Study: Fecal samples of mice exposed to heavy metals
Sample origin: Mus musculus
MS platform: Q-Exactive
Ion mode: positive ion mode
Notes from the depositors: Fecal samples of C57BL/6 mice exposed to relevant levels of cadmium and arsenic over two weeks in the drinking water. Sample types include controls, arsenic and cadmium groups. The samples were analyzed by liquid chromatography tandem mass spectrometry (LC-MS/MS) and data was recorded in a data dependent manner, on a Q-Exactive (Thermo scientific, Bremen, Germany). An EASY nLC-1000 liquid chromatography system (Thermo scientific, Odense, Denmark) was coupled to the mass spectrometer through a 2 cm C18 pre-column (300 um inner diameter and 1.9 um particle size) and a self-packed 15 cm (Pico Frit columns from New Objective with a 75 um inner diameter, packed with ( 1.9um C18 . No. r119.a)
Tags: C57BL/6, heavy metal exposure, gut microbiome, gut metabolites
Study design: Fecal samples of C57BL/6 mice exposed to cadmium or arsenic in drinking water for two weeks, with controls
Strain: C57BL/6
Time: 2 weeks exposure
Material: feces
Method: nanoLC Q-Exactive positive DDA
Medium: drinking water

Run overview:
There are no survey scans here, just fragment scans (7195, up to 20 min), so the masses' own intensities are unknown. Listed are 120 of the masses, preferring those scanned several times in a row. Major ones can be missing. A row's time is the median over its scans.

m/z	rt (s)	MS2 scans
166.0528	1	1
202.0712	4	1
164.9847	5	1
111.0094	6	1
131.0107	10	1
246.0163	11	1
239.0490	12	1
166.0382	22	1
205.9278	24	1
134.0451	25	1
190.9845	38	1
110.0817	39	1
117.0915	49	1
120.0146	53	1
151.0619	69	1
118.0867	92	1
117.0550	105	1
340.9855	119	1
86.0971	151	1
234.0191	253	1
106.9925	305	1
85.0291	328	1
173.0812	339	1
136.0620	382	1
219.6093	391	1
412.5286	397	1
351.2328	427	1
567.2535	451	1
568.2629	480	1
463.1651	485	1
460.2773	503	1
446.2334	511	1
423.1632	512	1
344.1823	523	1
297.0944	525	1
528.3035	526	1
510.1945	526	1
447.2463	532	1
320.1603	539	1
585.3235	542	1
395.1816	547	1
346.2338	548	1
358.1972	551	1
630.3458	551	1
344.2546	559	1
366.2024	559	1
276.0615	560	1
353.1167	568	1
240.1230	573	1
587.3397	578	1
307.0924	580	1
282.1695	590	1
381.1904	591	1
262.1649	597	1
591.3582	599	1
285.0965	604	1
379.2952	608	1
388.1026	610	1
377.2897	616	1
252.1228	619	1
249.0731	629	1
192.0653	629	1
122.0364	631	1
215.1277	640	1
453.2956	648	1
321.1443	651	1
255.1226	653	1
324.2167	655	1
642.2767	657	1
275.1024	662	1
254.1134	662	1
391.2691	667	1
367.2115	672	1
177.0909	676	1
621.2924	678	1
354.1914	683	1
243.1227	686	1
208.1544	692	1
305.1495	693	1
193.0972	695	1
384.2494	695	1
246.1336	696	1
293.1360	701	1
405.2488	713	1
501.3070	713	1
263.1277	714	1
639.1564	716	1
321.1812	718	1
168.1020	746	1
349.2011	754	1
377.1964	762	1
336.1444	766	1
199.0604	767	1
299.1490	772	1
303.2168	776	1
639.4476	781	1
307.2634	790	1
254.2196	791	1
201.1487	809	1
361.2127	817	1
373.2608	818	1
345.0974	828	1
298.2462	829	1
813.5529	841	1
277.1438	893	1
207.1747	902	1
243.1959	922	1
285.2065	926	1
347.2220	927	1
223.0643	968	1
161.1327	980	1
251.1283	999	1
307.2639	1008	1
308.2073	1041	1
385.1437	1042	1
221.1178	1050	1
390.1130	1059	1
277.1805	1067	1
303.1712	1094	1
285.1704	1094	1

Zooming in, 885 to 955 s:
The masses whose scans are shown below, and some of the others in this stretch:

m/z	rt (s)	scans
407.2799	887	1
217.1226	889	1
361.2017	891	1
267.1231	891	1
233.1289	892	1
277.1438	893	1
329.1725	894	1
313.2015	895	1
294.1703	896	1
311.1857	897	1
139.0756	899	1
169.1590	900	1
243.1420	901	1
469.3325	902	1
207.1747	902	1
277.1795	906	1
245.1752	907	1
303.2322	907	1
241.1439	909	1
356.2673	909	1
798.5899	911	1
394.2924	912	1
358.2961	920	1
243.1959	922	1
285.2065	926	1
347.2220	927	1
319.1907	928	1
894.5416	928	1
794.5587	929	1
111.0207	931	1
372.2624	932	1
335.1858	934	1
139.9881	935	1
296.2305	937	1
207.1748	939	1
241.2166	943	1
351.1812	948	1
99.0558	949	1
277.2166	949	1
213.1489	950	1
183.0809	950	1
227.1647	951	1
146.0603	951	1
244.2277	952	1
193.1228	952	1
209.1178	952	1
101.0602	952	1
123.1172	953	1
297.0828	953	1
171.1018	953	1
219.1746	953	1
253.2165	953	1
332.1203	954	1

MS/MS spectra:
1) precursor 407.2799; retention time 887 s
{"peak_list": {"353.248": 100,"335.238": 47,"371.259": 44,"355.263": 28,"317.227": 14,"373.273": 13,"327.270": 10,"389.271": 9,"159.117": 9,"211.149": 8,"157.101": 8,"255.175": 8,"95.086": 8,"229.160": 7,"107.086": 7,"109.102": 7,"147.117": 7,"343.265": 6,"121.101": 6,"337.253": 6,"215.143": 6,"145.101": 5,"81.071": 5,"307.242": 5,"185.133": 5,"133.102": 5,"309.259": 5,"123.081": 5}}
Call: Tentatively 3-alpha-7-beta-12-keto, CC(CCC(=O)O)C1CCC2C3C(O)CC4CC(O)CCC4(C)C3CC(=O)C12C or a related isomer (C24H38O5, [M+H]+). (p = 0.63).
Ranked candidates for C24H38O5 [M+H]+:
  13% 3-alpha-7-beta-12-keto, CC(CCC(=O)O)C1CCC2C3C(O)CC4CC(O)CCC4(C)C3CC(=O)C12C
  6% CC(CCC(=O)O)C1CCC2C3C(=O)CC4CC(O)CCC4(C)C3C(O)CC12C
  4% 3alpha,12beta-Dihydroxy-11-oxo-5beta-cholan-24-oic Acid, CC(CCC(=O)O)C1CCC2C3CCC4CC(O)CCC4(C)C3C(=O)C(O)C12C
  77% not listed
Peak formulas, by exact mass:
  81.071 = C6H9+
  95.086 = C7H11+
  107.086 = C8H11+
  109.102 = C8H13+
  121.101 = C9H13+
  123.081 = C8H11O+
  133.102 = C10H13+
  145.101 = C11H13+
  147.117 = C11H15+
  157.101 = C12H13+
  159.117 = C12H15+
  185.133 = C14H17+
  211.149 = C16H19+
  215.143 = C15H19O+ loss of C9H20O4
  229.160 = C16H21O+ loss of C8H18O4
  307.242 = C23H31+
  309.259 = C23H33+
  317.227 = C24H29+
  327.270 = C23H35O+ loss of CH4O4
  335.238 = C24H31O+
  343.265 = C23H35O2+ loss of CH2O2 + H2O
  353.248 = C24H33O2+ loss of 3 H2O
  371.259 = C24H35O3+ loss of 2 H2O
  389.271 = C24H37O4+ loss of H2O

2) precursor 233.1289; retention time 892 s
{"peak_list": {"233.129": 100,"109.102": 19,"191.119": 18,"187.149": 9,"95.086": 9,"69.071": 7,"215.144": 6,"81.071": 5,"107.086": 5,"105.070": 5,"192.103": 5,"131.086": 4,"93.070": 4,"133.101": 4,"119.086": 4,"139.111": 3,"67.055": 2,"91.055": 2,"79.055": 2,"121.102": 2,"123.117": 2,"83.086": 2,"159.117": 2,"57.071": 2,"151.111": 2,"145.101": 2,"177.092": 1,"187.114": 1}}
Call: C13H17N2O2+; most likely C13H16N2O2 as [M+H]+. No structure assigned. (p = 0.78).
Peak formulas, by exact mass:
  57.071 = C4H9+ loss of C9H8N2O2
  67.055 = C5H7+ loss of C8H10N2O2
  69.071 = C5H9+ loss of C8H8N2O2
  79.055 = C6H7+ loss of C7H10N2O2
  81.071 = C6H9+ loss of C7H8N2O2
  83.086 = C6H11+ loss of C7H6N2O2
  91.055 = C7H7+ loss of C6H10N2O2
  93.070 = C7H9+ loss of C6H8N2O2
  95.086 = C7H11+ loss of C6H6N2O2
  105.070 = C8H9+ loss of C5H8N2O2
  107.086 = C8H11+ loss of C5H6N2O2
  109.102 = C8H13+ loss of C5H4N2O2
  119.086 = C9H11+ loss of C4H6N2O2
  121.102 = C9H13+ loss of C4H4N2O2
  123.117 = C9H15+ loss of C4H2N2O2
  131.086 = C10H11+ loss of C3H6N2O2
  133.101 = C10H13+ loss of C3H4N2O2
  139.111 = C9H15O+ loss of C4H2N2O
  145.101 = C11H13+ loss of C2H4N2O2
  159.117 = C12H15+ loss of CH2N2O2
  177.092 = C11H13O2+ loss of C2H4N2
  191.119 = C11H15N2O+ loss of C2H2O
  192.103 = C11H14NO2+ loss of C2H3N
  233.129 = precursor

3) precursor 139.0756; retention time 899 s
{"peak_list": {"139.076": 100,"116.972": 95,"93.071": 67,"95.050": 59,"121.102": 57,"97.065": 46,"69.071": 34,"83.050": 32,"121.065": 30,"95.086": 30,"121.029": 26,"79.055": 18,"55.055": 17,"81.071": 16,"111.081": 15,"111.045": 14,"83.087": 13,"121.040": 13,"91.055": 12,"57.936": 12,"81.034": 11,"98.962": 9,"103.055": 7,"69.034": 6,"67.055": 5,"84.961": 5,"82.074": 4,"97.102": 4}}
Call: C8H11O2+; most likely C8H10O2 as [M+H]+. No structure assigned. (p = 0.77).
Ranked candidates for C8H10O2 [M+H]+:
  9% 4-[(1S)-1-hydroxyethyl]phenol, CC(O)c1ccc(O)cc1
  7% 4-Hydroxyphenylethanol, OCCc1ccc(O)cc1
  84% not listed
Peak formulas, by exact mass:
  55.055 = C4H7+ loss of C4H4O2
  67.055 = C5H7+ loss of C3H4O2
  69.034 = C4H5O+ loss of C4H6O
  69.071 = C5H9+ loss of C3H2O2
  79.055 = C6H7+ loss of C2H4O2
  81.034 = C5H5O+ loss of C3H6O
  81.071 = C6H9+ loss of C2H2O2
  83.050 = C5H7O+ loss of C3H4O
  83.087 = C6H11+ loss of C2O2
  91.055 = C7H7+ loss of CH4O2
  93.071 = C7H9+ loss of CH2O2
  95.050 = C6H7O+ loss of C2H4O
  95.086 = C7H11+ loss of CO2
  97.065 = C6H9O+ loss of C2H2O
  103.055 = C8H7+ loss of 2 H2O
  111.045 = C6H7O2+ loss of C2H4
  111.081 = C7H11O+ loss of CO
  121.065 = C8H9O+ loss of H2O
  139.076 = precursor

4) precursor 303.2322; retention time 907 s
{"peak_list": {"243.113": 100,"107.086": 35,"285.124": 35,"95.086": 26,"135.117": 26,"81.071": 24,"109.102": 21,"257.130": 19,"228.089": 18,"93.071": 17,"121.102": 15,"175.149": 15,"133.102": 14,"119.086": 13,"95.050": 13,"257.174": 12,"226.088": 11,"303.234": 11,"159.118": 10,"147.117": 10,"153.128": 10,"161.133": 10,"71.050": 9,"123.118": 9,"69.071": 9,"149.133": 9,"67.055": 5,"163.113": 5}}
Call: Ion formula C20H31O2+; adduct and structure open. (p = 1.00).
Peak formulas, by exact mass:
  67.055 = C5H7+
  69.071 = C5H9+
  71.050 = C4H7O+
  81.071 = C6H9+
  93.071 = C7H9+
  95.050 = C6H7O+
  95.086 = C7H11+
  107.086 = C8H11+ loss of C12H20O2
  109.102 = C8H13+ loss of C12H18O2
  119.086 = C9H11+ loss of C11H20O2
  121.102 = C9H13+ loss of C11H18O2
  123.118 = C9H15+ loss of C11H16O2
  133.102 = C10H13+ loss of C10H18O2
  135.117 = C10H15+ loss of C10H16O2
  147.117 = C11H15+ loss of C9H16O2
  149.133 = C11H17+ loss of C9H14O2
  153.128 = C10H17O+ loss of C10H14O
  159.118 = C12H15+ loss of C8H16O2
  161.133 = C12H17+ loss of C8H14O2
  163.113 = C11H15O+ loss of C9H16O
  175.149 = C13H19+ loss of C7H12O2
  303.234 = precursor

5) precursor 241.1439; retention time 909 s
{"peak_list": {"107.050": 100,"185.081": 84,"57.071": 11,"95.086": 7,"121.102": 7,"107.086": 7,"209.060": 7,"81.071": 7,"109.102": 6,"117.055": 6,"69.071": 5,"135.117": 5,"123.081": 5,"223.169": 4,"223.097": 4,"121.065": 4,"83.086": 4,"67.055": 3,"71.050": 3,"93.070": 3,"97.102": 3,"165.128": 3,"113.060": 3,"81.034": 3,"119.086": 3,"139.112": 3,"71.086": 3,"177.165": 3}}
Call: C13H21O4+; most likely C13H20O4 as [M+H]+. No structure assigned. (p = 0.90).
Peak formulas, by exact mass:
  57.071 = C4H9+ loss of C9H12O4
  69.071 = C5H9+ loss of C8H12O4
  81.071 = C6H9+ loss of C7H12O4
  95.086 = C7H11+ loss of C6H10O4
  107.050 = C7H7O+ loss of C6H14O3
  107.086 = C8H11+ loss of C5H10O4
  109.102 = C8H13+ loss of C5H8O4
  117.055 = C5H9O3+ loss of C8H12O
  121.102 = C9H13+ loss of C4H8O4
  123.081 = C8H11O+ loss of C5H10O3
  135.117 = C10H15+ loss of C3H6O4
  185.081 = C9H13O4+ loss of C4H8

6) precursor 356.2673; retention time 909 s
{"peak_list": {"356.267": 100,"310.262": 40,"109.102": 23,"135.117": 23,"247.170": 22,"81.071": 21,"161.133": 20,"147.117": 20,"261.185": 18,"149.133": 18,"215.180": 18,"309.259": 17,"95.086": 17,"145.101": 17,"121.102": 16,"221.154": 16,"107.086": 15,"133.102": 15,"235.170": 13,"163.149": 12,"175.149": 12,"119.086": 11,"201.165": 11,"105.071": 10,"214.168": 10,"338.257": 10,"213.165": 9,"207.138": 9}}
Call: Losses from the precursor: H2O to 338.257, CH2O2 to 310.262. Low-mass fragments fit 163.149 C12H19+, 161.133 C12H17+, 149.133 C11H17+, 147.117 C11H15+, 145.101 C11H13+, 135.117 C10H15+, 133.102 C10H13+, 121.102 C9H13+, 119.086 C9H11+, 109.102 C8H13+, 107.086 C8H11+, 105.071 C8H9+, 95.086 C7H11+, 81.071 C6H9+. No formula scored well. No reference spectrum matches.

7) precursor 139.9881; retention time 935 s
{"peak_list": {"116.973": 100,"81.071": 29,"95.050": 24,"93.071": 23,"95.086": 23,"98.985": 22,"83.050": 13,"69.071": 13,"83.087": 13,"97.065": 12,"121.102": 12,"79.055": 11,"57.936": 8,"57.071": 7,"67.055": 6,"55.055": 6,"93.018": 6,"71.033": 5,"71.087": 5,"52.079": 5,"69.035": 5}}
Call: No formula scored well. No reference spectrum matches.

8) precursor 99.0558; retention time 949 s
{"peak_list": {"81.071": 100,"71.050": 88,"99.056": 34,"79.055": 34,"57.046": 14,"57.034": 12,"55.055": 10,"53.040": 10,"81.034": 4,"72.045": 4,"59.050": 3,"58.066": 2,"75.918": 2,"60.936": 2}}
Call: Ion formula probably C4H7N2O+. This spectrum alone may not be enough to confirm it.

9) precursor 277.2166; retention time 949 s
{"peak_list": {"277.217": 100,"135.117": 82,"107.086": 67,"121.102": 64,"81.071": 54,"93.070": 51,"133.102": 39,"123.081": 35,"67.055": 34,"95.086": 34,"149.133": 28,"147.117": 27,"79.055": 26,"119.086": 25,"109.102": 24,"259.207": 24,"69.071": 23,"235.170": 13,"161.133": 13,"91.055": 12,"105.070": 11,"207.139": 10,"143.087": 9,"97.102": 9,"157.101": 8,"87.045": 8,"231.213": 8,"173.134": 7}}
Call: Ion formula C18H29O2+; adduct and structure open. (p = 1.00).
Peak formulas, by exact mass:
  67.055 = C5H7+
  69.071 = C5H9+
  79.055 = C6H7+ loss of C12H22O2
  81.071 = C6H9+ loss of C12H20O2
  87.045 = C4H7O2+ loss of C14H22
  91.055 = C7H7+ loss of C11H22O2
  93.070 = C7H9+ loss of C11H20O2
  95.086 = C7H11+ loss of C11H18O2
  97.102 = C7H13+ loss of C11H16O2
  105.070 = C8H9+ loss of C10H20O2
  107.086 = C8H11+ loss of C10H18O2
  109.102 = C8H13+ loss of C10H16O2
  119.086 = C9H11+ loss of C9H18O2
  121.102 = C9H13+ loss of C9H16O2
  123.081 = C8H11O+ loss of C10H18O
  133.102 = C10H13+ loss of C8H16O2
  135.117 = C10H15+ loss of C8H14O2
  143.087 = C11H11+
  147.117 = C11H15+ loss of C7H14O2
  149.133 = C11H17+ loss of C7H12O2
  161.133 = C12H17+ loss of C6H12O2
  173.134 = C13H17+ loss of C5H12O2
  207.139 = C13H19O2+ loss of C5H10
  231.213 = C17H27+ loss of CH2O2
  235.170 = C15H23O2+ loss of C3H6
  259.207 = C18H27O+ loss of H2O
  277.217 = precursor

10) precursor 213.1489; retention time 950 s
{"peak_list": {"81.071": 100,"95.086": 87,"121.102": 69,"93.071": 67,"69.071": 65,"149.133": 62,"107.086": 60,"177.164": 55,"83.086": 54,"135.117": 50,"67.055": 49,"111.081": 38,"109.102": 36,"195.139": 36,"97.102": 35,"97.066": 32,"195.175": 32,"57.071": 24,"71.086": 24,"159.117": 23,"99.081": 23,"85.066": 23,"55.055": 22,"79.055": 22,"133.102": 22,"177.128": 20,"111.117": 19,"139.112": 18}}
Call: Ion formula C12H21O3+; adduct and structure open. (p = 1.00).
Peak formulas, by exact mass:
  55.055 = C4H7+ loss of C8H14O3
  57.071 = C4H9+ loss of C8H12O3
  67.055 = C5H7+ loss of C7H14O3
  69.071 = C5H9+ loss of C7H12O3
  71.086 = C5H11+ loss of C7H10O3
  79.055 = C6H7+ loss of C6H14O3
  81.071 = C6H9+ loss of C6H12O3
  83.086 = C6H11+ loss of C6H10O3
  85.066 = C5H9O+ loss of C7H12O2
  93.071 = C7H9+ loss of C5H12O3
  95.086 = C7H11+ loss of C5H10O3
  97.066 = C6H9O+ loss of C6H12O2
  97.102 = C7H13+ loss of C5H8O3
  99.081 = C6H11O+ loss of C6H10O2
  107.086 = C8H11+ loss of C4H10O3
  109.102 = C8H13+ loss of C4H8O3
  111.081 = C7H11O+ loss of C5H10O2
  111.117 = C8H15+ loss of C4H6O3
  121.102 = C9H13+ loss of C3H8O3
  133.102 = C10H13+
  135.117 = C10H15+ loss of C2H6O3
  139.112 = C9H15O+ loss of C3H6O2
  149.133 = C11H17+ loss of CH2O2 + H2O
  159.117 = C12H15+ loss of 3 H2O
  177.128 = C12H17O+ loss of 2 H2O
  195.139 = C12H19O2+ loss of H2O

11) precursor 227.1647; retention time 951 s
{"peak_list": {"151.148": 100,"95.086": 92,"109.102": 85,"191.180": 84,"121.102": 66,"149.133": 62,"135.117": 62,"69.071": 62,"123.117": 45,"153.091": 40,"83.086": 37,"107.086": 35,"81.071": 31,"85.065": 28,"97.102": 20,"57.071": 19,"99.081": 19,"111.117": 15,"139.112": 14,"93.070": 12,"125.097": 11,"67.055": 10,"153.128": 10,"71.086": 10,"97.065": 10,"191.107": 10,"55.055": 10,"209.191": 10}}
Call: Ion formula C13H23O3+; adduct and structure open. (p = 1.00).
Peak formulas, by exact mass:
  55.055 = C4H7+ loss of C9H16O3
  57.071 = C4H9+ loss of C9H14O3
  67.055 = C5H7+ loss of C8H16O3
  69.071 = C5H9+ loss of C8H14O3
  71.086 = C5H11+ loss of C8H12O3
  81.071 = C6H9+ loss of C7H14O3
  83.086 = C6H11+ loss of C7H12O3
  85.065 = C5H9O+ loss of C8H14O2
  93.070 = C7H9+ loss of C6H14O3
  95.086 = C7H11+ loss of C6H12O3
  97.065 = C6H9O+ loss of C7H14O2
  97.102 = C7H13+ loss of C6H10O3
  99.081 = C6H11O+ loss of C7H12O2
  107.086 = C8H11+ loss of C5H12O3
  109.102 = C8H13+ loss of C5H10O3
  111.117 = C8H15+ loss of C5H8O3
  121.102 = C9H13+ loss of C4H10O3
  123.117 = C9H15+ loss of C4H8O3
  125.097 = C8H13O+ loss of C5H10O2
  135.117 = C10H15+ loss of C3H8O3
  139.112 = C9H15O+ loss of C4H8O2
  149.133 = C11H17+ loss of C2H6O3
  151.148 = C11H19+ loss of C2H4O3
  153.091 = C9H13O2+ loss of C4H10O
  153.128 = C10H17O+ loss of C3H6O2

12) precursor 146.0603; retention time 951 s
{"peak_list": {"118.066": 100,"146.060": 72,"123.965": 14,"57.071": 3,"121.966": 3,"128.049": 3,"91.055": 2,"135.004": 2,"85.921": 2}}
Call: Ion formula C9H8NO+; adduct and structure open. (p = 1.00).
Peak formulas, by exact mass:
  118.066 = C8H8N+ loss of CO
  146.060 = precursor

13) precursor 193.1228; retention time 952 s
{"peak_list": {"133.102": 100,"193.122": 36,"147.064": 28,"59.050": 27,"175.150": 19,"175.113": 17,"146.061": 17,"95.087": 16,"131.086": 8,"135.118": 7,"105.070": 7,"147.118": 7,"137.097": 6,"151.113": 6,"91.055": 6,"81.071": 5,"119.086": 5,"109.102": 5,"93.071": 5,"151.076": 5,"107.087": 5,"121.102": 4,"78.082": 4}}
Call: Ion formula C12H17O2+; adduct and structure open. (p = 1.00).
Peak formulas, by exact mass:
  59.050 = C3H7O+ loss of C9H10O
  81.071 = C6H9+ loss of C6H8O2
  91.055 = C7H7+ loss of C5H10O2
  93.071 = C7H9+ loss of C5H8O2
  95.087 = C7H11+ loss of C5H6O2
  105.070 = C8H9+ loss of C4H8O2
  107.087 = C8H11+ loss of C4H6O2
  109.102 = C8H13+ loss of C4H4O2
  119.086 = C9H11+ loss of C3H6O2
  121.102 = C9H13+ loss of C3H4O2
  131.086 = C10H11+ loss of C2H6O2
  133.102 = C10H13+ loss of C2H4O2
  135.118 = C10H15+ loss of C2H2O2
  137.097 = C9H13O+ loss of C3H4O
  147.118 = C11H15+ loss of CH2O2
  151.076 = C9H11O2+ loss of C3H6
  151.113 = C10H15O+ loss of C2H2O
  175.113 = C12H15O+ loss of H2O
  193.122 = precursor

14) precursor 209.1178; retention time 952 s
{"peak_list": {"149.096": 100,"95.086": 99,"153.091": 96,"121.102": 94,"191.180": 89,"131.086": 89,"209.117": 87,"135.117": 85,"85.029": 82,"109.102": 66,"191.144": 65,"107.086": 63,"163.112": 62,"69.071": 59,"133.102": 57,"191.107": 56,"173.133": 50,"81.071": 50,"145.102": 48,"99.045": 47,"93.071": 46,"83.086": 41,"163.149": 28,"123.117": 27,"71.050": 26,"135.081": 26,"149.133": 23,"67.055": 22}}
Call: Ion formula C12H17O3+; adduct and structure open. (p = 0.99).
Peak formulas, by exact mass:
  67.055 = C5H7+ loss of C7H10O3
  69.071 = C5H9+ loss of C7H8O3
  71.050 = C4H7O+ loss of C8H10O2
  81.071 = C6H9+ loss of C6H8O3
  83.086 = C6H11+ loss of C6H6O3
  85.029 = C4H5O2+ loss of C8H12O
  93.071 = C7H9+ loss of C5H8O3
  95.086 = C7H11+ loss of C5H6O3
  99.045 = C5H7O2+ loss of C7H10O
  107.086 = C8H11+ loss of C4H6O3
  109.102 = C8H13+ loss of C4H4O3
  121.102 = C9H13+ loss of C3H4O3
  123.117 = C9H15+ loss of C3H2O3
  131.086 = C10H11+ loss of C2H6O3
  133.102 = C10H13+ loss of C2H4O3
  135.081 = C9H11O+ loss of C3H6O2
  135.117 = C10H15+ loss of C2H2O3
  145.102 = C11H13+ loss of CH2O2 + H2O
  149.096 = C10H13O+ loss of C2H4O2
  153.091 = C9H13O2+ loss of C3H4O
  163.112 = C11H15O+ loss of CH2O2
  191.107 = C12H15O2+ loss of H2O
  209.117 = precursor

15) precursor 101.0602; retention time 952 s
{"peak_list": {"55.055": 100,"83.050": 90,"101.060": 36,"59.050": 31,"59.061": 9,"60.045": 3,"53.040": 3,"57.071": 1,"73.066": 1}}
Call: Ion formula C5H9O2+; adduct and structure open. (p = 1.00).
Peak formulas, by exact mass:
  55.055 = C4H7+ loss of CH2O2
  59.050 = C3H7O+ loss of C2H2O
  83.050 = C5H7O+ loss of H2O
  101.060 = precursor

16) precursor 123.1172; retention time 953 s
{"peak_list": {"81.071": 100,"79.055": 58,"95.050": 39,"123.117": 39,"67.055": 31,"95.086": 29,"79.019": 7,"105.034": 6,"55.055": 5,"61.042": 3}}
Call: Ion formula C9H15+; adduct and structure open. (p = 1.00).
Peak formulas, by exact mass:
  55.055 = C4H7+ loss of C5H8
  67.055 = C5H7+ loss of C4H8
  79.055 = C6H7+ loss of C3H8
  81.071 = C6H9+ loss of C3H6
  95.086 = C7H11+ loss of C2H4
  123.117 = precursor

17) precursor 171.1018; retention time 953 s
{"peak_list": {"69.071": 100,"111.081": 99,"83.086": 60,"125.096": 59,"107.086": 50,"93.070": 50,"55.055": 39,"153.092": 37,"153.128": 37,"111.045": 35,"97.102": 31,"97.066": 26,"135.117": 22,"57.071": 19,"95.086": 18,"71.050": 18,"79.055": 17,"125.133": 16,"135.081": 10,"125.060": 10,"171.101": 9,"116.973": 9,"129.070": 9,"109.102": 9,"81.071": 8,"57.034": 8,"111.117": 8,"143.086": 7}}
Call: C9H15O3+; most likely C9H14O3 as [M+H]+. No structure assigned. (p = 0.95).
Ranked candidates for C9H14O3 [M+H]+:
  18% 4-hydroxybut-2-enyl 2-methylbut-2-enoate, CC=C(C)C(=O)OCC=CCO
  4% [(Z)-hex-2-enyl] 2-oxopropanoate, CCCC=CCOC(=O)C(C)=O
  78% not listed
Peak formulas, by exact mass:
  55.055 = C4H7+ loss of C5H8O3
  57.034 = C3H5O+ loss of C6H10O2
  57.071 = C4H9+ loss of C5H6O3
  69.071 = C5H9+ loss of C4H6O3
  71.050 = C4H7O+ loss of C5H8O2
  79.055 = C6H7+ loss of C3H8O3
  81.071 = C6H9+ loss of C3H6O3
  83.086 = C6H11+ loss of C3H4O3
  93.070 = C7H9+ loss of C2H6O3
  95.086 = C7H11+ loss of C2H4O3
  97.066 = C6H9O+ loss of C3H6O2
  97.102 = C7H13+ loss of C2H2O3
  107.086 = C8H11+ loss of CH2O2 + H2O
  109.102 = C8H13+ loss of CH2O3
  111.045 = C6H7O2+ loss of C3H8O
  111.081 = C7H11O+ loss of C2H4O2
  125.060 = C7H9O2+ loss of C2H6O
  125.096 = C8H13O+ loss of CH2O2
  135.081 = C9H11O+ loss of 2 H2O
  153.092 = C9H13O2+ loss of H2O
  171.101 = precursor

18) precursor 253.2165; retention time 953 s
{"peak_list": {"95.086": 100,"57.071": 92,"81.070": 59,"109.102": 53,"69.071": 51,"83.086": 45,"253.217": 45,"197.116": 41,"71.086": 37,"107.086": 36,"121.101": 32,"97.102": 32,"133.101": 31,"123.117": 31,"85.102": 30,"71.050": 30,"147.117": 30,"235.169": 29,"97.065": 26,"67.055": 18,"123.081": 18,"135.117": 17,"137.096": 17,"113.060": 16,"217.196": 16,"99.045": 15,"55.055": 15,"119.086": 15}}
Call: Ion formula C16H29O2+; adduct and structure open. (p = 1.00).
Peak formulas, by exact mass:
  55.055 = C4H7+ loss of C12H22O2
  57.071 = C4H9+ loss of C12H20O2
  67.055 = C5H7+ loss of C11H22O2
  69.071 = C5H9+ loss of C11H20O2
  71.050 = C4H7O+ loss of C12H22O
  71.086 = C5H11+ loss of C11H18O2
  81.070 = C6H9+ loss of C10H20O2
  83.086 = C6H11+ loss of C10H18O2
  85.102 = C6H13+ loss of C10H16O2
  95.086 = C7H11+ loss of C9H18O2
  97.065 = C6H9O+ loss of C10H20O
  97.102 = C7H13+ loss of C9H16O2
  99.045 = C5H7O2+ loss of C11H22
  107.086 = C8H11+ loss of C8H18O2
  109.102 = C8H13+ loss of C8H16O2
  113.060 = C6H9O2+ loss of C10H20
  119.086 = C9H11+
  121.101 = C9H13+ loss of C7H16O2
  123.081 = C8H11O+ loss of C8H18O
  123.117 = C9H15+ loss of C7H14O2
  133.101 = C10H13+
  135.117 = C10H15+ loss of C6H14O2
  137.096 = C9H13O+ loss of C7H16O
  217.196 = C16H25+ loss of 2 H2O
  253.217 = precursor

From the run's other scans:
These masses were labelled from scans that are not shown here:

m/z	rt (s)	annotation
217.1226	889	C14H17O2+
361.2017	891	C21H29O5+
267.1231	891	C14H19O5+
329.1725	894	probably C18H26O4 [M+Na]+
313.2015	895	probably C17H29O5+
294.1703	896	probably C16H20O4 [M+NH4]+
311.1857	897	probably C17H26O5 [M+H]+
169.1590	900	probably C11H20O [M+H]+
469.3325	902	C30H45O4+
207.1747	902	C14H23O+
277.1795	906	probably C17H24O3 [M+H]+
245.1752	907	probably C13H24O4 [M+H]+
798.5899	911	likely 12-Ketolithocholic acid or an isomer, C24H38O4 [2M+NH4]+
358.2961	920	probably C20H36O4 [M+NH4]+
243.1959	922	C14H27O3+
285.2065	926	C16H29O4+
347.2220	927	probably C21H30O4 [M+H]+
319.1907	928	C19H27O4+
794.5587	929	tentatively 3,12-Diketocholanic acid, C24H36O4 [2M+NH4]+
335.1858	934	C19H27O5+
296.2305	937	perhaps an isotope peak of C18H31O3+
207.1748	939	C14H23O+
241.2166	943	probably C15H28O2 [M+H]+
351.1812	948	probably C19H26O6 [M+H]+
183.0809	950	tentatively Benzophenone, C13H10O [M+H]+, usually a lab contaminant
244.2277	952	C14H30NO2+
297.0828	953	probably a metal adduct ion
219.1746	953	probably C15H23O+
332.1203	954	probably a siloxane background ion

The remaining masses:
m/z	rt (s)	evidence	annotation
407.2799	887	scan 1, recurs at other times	tentatively 3-alpha-7-beta-12-keto or an isomer, C24H38O5 [M+H]+ (perhaps background, or a peak's tail)
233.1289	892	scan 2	probably C13H16N2O2 [M+H]+
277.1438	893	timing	probably [M+H]+ of the molecule that gives 294.1703 (C16H20O4)
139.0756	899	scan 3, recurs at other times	probably C8H10O2 [M+H]+ (perhaps background, or a peak's tail)
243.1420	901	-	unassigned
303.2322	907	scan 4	C20H31O2+
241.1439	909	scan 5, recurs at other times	probably C13H20O4 [M+H]+ (perhaps background, or a peak's tail)
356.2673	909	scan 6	unassigned
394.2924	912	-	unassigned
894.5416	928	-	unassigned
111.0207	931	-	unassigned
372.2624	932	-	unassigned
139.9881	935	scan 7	unassigned
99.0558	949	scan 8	tentatively C4H7N2O+
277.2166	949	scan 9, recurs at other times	C18H29O2+ (perhaps background, or a peak's tail)
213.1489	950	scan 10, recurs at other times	C12H21O3+ (perhaps background, or a peak's tail)
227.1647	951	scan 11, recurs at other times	C13H23O3+ (perhaps background, or a peak's tail)
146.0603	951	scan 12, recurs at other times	C9H8NO+ (perhaps background, or a peak's tail)
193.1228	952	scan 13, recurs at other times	C12H17O2+ (perhaps background, or a peak's tail)
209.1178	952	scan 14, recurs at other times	C12H17O3+ (perhaps background, or a peak's tail)
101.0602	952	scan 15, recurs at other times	C5H9O2+ (perhaps background, or a peak's tail)
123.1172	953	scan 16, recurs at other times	C9H15+ (perhaps background, or a peak's tail)
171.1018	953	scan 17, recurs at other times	probably C9H14O3 [M+H]+ (perhaps background, or a peak's tail)
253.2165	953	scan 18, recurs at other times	C16H29O2+ (perhaps background, or a peak's tail)

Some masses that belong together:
- At 896 s, 2 masses probably come from one molecule, C16H20O4: 294.1703 [M+NH4]+ and 277.1438 [M+H]+.